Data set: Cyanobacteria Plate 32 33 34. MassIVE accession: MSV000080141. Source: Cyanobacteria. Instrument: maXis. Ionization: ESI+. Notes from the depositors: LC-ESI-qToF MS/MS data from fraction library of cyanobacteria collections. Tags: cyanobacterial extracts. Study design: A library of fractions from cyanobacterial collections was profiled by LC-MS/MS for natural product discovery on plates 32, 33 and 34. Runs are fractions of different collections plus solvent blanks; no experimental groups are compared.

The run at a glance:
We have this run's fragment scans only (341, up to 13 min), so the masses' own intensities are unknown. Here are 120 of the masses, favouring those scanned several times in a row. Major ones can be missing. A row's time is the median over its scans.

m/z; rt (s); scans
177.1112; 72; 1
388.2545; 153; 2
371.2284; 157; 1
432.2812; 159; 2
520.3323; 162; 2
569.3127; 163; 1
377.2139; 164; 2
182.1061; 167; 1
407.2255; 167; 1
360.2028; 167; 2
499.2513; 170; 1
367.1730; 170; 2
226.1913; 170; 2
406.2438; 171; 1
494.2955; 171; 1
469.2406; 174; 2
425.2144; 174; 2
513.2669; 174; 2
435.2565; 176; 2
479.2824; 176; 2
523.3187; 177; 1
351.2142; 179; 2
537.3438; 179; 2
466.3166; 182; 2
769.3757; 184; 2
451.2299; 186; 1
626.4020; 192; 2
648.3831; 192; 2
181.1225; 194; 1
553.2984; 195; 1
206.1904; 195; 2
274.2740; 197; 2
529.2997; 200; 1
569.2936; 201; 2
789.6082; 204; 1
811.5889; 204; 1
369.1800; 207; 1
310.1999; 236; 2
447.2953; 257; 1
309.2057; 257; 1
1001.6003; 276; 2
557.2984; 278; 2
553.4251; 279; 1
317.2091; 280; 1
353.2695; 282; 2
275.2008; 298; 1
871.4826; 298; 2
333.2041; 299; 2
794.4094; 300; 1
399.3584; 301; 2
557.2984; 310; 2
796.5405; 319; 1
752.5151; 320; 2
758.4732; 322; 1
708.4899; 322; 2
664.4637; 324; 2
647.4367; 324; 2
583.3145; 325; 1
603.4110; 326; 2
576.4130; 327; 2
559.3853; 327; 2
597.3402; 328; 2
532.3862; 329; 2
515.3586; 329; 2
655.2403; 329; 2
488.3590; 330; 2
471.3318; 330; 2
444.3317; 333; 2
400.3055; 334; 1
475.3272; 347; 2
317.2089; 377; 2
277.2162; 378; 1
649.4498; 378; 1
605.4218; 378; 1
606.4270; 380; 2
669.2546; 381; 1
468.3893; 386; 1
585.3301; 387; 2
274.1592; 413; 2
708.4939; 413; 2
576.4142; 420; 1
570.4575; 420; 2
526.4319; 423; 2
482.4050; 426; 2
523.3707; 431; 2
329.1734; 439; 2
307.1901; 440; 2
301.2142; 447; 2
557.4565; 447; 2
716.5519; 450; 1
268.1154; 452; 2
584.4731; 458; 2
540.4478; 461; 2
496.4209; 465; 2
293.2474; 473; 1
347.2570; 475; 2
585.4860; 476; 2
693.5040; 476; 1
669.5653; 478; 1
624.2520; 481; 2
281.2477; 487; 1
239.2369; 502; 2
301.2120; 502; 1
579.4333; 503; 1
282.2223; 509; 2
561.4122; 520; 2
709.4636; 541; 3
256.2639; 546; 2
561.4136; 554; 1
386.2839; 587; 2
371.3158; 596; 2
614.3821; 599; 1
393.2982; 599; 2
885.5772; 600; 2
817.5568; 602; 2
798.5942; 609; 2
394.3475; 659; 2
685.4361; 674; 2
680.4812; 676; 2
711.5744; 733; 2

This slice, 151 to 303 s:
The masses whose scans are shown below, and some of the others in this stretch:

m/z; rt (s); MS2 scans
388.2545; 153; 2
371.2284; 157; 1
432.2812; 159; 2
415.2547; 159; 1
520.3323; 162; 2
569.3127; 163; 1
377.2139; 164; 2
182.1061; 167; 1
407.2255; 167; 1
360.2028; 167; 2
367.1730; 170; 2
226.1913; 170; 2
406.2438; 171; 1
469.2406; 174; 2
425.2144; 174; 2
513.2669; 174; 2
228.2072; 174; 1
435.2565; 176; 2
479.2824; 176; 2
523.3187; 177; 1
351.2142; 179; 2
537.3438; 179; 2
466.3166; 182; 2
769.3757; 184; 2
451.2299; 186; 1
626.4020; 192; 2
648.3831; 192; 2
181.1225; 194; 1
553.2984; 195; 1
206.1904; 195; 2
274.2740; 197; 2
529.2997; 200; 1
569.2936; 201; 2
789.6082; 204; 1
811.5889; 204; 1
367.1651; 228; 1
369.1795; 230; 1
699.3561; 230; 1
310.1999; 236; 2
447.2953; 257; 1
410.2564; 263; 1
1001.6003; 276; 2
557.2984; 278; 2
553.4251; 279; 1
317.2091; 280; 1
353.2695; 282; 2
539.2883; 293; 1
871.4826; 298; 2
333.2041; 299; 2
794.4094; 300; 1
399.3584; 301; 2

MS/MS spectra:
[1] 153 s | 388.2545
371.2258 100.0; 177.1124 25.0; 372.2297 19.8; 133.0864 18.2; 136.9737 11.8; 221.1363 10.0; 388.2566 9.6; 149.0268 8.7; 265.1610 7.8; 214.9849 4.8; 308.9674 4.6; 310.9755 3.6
Neutral losses: NH3 to 371.2258. Fragment formulas: 371.2258 C16H35O9+, 177.1124 C8H17O4+. [M+NH4]+ of C16H34O9, probably Octaethylene glycol, OCCOCCOCCOCCOCCOCCOCCOCCO. Class: Organooxygen compounds.
Ranked candidates for C16H34O9 [M+NH4]+:
Octaethylene glycol, OCCOCCOCCOCCOCCOCCOCCOCCO 87%
none of these 13%

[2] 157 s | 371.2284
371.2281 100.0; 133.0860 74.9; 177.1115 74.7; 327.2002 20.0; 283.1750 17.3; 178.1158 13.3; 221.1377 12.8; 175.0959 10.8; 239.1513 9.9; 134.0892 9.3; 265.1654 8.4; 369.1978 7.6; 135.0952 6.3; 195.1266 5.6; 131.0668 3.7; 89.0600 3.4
Elutes with scan 1, and together they fit one molecule, C16H34O9, as [M+NH4]+ there and [M+H]+ here. That would make the ion C16H35O9+.

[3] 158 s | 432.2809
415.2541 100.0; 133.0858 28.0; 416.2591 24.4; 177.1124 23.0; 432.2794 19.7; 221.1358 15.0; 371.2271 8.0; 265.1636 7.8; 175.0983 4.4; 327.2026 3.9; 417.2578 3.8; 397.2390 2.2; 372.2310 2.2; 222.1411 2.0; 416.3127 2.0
Neutral losses: NH3 to 415.2541. Fragments: 415.2541 C18H39O10+, 371.2271 C16H35O9+, 177.1124 C8H17O4+, 133.0858 C6H13O3+. [M+NH4]+ of C18H38O10, probably Nonaethylene glycol, OCCOCCOCCOCCOCCOCCOCCOCCOCCO. Class: Organooxygen compounds.
Ranked candidates for C18H38O10 [M+NH4]+:
Nonaethylene glycol, OCCOCCOCCOCCOCCOCCOCCOCCOCCO 85%
none of these 15%

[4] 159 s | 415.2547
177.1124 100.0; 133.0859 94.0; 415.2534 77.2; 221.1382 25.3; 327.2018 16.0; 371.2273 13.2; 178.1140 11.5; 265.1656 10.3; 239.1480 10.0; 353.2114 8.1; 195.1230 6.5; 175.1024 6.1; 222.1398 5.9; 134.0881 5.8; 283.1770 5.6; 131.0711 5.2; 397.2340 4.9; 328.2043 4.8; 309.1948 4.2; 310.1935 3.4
Comes out with scan 3, and the two masses fit one molecule, C18H38O10, as [M+NH4]+ there and [M+H]+ here. Tentative: Nonaethylene glycol (C18H38O10, [M+H]+), OCCOCCOCCOCCOCCOCCOCCOCCOCCO, or a close isomer. Class: Organooxygen compounds.

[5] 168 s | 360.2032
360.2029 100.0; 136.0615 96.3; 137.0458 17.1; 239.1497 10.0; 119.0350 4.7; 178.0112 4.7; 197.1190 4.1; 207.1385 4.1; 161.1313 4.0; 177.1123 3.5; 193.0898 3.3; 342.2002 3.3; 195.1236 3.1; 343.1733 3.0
No formula scored well. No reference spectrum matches.

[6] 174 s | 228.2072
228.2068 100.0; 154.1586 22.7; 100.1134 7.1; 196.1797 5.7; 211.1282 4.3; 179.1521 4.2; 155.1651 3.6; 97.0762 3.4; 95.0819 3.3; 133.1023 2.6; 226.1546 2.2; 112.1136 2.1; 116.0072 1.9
Neutral losses: CH4O to 196.1797. Fragments with one fitting formula: 154.1586 C10H20N+, 97.0762 C5H9N2+. No formula scored well. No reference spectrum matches.

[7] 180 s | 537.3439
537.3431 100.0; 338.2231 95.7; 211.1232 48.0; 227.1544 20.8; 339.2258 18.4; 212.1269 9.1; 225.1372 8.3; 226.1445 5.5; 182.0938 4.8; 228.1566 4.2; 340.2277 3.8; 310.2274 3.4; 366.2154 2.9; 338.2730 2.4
Fragments: 338.2231 C21H28N3O+, 227.1544 C15H19N2+, 226.1445 C12H20NO3+, 225.1372 C15H17N2+, 211.1232 C14H15N2+. Composition C31H45N4O4+; not identified further.

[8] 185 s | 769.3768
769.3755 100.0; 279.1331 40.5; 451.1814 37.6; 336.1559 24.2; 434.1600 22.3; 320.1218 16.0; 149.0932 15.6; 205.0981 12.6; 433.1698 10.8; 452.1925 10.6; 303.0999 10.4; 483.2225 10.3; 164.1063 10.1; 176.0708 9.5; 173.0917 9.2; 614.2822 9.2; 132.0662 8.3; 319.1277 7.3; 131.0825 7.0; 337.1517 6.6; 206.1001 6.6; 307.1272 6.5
Fragments with one fitting formula: 173.0917 C7H13N2O3+, 132.0662 C5H10NO3+. No formula scored well. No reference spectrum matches.

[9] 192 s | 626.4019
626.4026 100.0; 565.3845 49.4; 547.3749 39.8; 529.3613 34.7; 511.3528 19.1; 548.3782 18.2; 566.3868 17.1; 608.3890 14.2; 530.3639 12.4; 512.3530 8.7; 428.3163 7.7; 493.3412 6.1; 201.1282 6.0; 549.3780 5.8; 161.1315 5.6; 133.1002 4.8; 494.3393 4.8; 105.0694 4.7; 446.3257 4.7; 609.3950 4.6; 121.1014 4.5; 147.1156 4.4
Level 4: C30H60NO10P | [M+H]+.

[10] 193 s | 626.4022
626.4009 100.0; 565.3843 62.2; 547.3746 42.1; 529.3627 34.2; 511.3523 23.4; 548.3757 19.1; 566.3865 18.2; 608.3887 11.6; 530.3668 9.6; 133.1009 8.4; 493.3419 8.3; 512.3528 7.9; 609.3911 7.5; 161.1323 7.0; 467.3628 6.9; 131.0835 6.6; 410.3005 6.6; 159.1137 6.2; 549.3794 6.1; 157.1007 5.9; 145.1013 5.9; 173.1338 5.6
Neutral losses: H2O to 608.3887. Candidate ion formulas, none certain: C32H56N3O9+ 0.52; C35H57NNaO7+ 0.26. Top candidate: [M+H]+ of C32H55N3O9. Assuming C32H56N3O9+: assigned ions: 565.3843 C31H53N2O7+, 547.3746 C31H51N2O6+, 529.3627 C31H49N2O5+. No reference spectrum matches.

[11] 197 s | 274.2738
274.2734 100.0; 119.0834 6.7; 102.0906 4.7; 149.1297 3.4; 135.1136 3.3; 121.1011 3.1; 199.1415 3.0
Best ion formula, uncertain: C16H36NO2+.

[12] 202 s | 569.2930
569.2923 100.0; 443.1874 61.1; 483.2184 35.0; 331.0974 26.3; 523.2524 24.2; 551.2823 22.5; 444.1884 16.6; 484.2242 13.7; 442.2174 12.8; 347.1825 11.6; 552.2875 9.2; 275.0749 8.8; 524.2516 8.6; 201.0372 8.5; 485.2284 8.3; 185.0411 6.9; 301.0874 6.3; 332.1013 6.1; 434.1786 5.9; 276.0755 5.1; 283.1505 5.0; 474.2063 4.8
Neutral losses: H2O to 551.2823, C2H6O to 523.2524. Likely formula C27H46O11 ([M+Na]+, ion C27H46NaO11+). Another ion of the same compound would help confirm this.

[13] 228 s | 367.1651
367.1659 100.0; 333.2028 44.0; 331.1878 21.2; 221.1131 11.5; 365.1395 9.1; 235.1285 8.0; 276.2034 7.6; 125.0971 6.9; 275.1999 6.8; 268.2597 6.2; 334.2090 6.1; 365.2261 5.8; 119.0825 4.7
Neutral losses: HCl to 331.1878. Best ion formula, uncertain: C18H29ClNaO4+. This scan alone may not settle the call.

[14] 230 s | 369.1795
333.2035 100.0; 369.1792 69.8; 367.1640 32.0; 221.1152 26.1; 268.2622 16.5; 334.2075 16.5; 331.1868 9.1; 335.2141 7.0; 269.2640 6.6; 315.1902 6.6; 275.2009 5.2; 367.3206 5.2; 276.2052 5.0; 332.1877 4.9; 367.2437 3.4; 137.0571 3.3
Peaks explained: 333.2035 C18H30NaO4+, 275.2009 C18H27O2+, 221.1152 C11H18NaO3+. Likely formula C18H31ClO4 ([M+Na]+, ion C18H31ClNaO4+).

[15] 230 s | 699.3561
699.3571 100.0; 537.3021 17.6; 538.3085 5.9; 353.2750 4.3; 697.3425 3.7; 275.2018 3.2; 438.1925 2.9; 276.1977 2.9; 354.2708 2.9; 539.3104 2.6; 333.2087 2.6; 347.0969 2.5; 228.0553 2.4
Neutral losses: C6H10O5 to 537.3021. Best ion formula, uncertain: C33H56NaO14+.

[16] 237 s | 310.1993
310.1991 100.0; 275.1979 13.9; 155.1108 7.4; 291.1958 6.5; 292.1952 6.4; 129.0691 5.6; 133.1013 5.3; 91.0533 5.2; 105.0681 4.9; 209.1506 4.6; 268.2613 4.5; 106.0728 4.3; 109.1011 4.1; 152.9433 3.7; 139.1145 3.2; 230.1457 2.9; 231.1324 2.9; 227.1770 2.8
Best ion formula, uncertain: C15H29NNaO4+. Another ion of the same compound would help confirm this.

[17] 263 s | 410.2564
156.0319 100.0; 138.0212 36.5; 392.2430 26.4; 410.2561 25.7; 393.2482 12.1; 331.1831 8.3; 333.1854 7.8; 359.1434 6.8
Fragment formulas: 156.0319 C3H10NO4S+, 138.0212 C3H8NO3S+. Likely formula C19H39NO6S ([M+H]+, ion C19H40NO6S+).

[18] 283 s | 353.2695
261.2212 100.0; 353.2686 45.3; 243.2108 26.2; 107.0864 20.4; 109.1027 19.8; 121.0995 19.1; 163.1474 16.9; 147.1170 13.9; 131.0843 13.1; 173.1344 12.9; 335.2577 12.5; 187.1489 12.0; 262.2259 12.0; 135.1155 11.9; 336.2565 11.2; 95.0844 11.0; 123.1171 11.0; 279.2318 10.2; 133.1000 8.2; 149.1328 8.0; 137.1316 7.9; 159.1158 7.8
Fragment formulas: 335.2577 C21H35O3+, 261.2212 C18H29O+, 243.2108 C18H27+, 163.1474 C12H19+, 147.1170 C11H15+, 107.0864 C8H11+. Composition C21H37O4+; not identified further. Class: Fatty Acyls.

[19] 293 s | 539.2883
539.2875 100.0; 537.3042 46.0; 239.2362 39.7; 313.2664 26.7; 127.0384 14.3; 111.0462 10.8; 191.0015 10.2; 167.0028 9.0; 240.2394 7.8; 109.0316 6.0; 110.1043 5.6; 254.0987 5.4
Best ion formula, uncertain: C25H47O10S+. Another ion of the same compound would help confirm this.

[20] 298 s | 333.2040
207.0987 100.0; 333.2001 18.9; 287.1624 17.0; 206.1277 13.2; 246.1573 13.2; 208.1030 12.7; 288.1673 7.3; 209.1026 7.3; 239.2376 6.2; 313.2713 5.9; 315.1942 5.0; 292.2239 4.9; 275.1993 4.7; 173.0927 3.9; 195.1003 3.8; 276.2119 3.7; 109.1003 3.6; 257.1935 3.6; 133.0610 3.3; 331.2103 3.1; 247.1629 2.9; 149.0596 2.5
Neutral losses: C2H6O to 287.1624. Assigned ions: 315.1942 C18H28NaO3+, 287.1624 C16H24NaO3+, 207.0987 C10H16NaO3+. Likely formula C18H30O4 ([M+Na]+, ion C18H30NaO4+).

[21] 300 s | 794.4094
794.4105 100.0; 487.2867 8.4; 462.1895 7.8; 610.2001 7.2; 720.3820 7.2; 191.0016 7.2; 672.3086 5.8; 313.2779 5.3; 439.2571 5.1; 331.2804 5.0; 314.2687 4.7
Likely formula C43H57N5O8 ([M+Na]+, ion C43H57N5NaO8+). Another ion of the same compound would help confirm this.

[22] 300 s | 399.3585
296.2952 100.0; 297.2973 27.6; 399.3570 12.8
Likely pendecamaine, CCCCCCCCCCCCCCCC(=O)NCCC[N+](C)(C)CC(=O)[O-] or a close isomer (C23H46N2O3, [M+H]+). Class: Carboxylic acids and derivatives.

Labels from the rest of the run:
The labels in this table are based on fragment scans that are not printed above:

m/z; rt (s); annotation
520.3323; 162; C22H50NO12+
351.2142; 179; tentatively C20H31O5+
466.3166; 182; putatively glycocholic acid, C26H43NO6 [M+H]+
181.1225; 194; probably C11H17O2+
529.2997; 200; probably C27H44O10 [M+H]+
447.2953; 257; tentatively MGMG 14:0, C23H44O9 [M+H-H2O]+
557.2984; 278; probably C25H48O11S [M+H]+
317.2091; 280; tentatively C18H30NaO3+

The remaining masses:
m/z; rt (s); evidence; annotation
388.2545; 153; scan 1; likely Octaethylene glycol, C16H34O9 [M+NH4]+, usually a lab contaminant
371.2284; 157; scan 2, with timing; probably [M+H]+ of the molecule that gives 388.2545 (likely Octaethylene glycol), usually a lab contaminant
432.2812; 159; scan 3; likely Nonaethylene glycol, C18H38O10 [M+NH4]+, usually a lab contaminant
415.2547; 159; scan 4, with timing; probably [M+H]+ of the molecule that gives 432.2812 (likely Nonaethylene glycol), usually a lab contaminant
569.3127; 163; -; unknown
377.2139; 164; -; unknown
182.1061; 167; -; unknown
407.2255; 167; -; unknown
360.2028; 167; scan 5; unknown
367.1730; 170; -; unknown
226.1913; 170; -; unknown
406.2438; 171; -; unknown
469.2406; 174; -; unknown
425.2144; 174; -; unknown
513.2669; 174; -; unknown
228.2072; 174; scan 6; unknown
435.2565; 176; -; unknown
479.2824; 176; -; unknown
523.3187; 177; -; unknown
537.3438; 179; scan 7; C31H45N4O4+
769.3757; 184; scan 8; unknown
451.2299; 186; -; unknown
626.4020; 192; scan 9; probably C30H60NO10P [M+H]+
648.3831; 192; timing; probably [M+Na]+ of the molecule that gives 626.4020 (C30H60NO10P)
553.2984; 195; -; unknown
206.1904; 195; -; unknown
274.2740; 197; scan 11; tentatively C16H36NO2+
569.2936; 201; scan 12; probably C27H46O11 [M+Na]+
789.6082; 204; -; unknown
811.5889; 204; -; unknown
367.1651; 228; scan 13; tentatively C18H29ClNaO4+
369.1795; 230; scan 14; probably C18H31ClO4 [M+Na]+
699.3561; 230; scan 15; tentatively C33H56NaO14+
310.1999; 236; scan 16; tentatively C15H29NNaO4+
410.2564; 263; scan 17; probably C19H39NO6S [M+H]+
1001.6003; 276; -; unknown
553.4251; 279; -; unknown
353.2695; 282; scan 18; C21H37O4+
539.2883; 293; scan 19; tentatively C25H47O10S+
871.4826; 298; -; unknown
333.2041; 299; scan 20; probably C18H30O4 [M+Na]+
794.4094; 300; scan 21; probably C43H57N5O8 [M+Na]+
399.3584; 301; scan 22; likely pendecamaine or an isomer, C23H46N2O3 [M+H]+, usually a lab contaminant

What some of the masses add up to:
- At 153 s, 2 masses probably come from one molecule, likely Octaethylene glycol (C16H34O9), usually a lab contaminant: 388.2545 [M+NH4]+ and 371.2284 [M+H]+.
- At 159 s, 2 masses probably come from one molecule, likely Nonaethylene glycol (C18H38O10), usually a lab contaminant: 432.2812 [M+NH4]+ and 415.2547 [M+H]+.
- At 192 s, 2 masses probably come from one molecule, C30H60NO10P: 626.4020 [M+H]+ and 648.3831 [M+Na]+.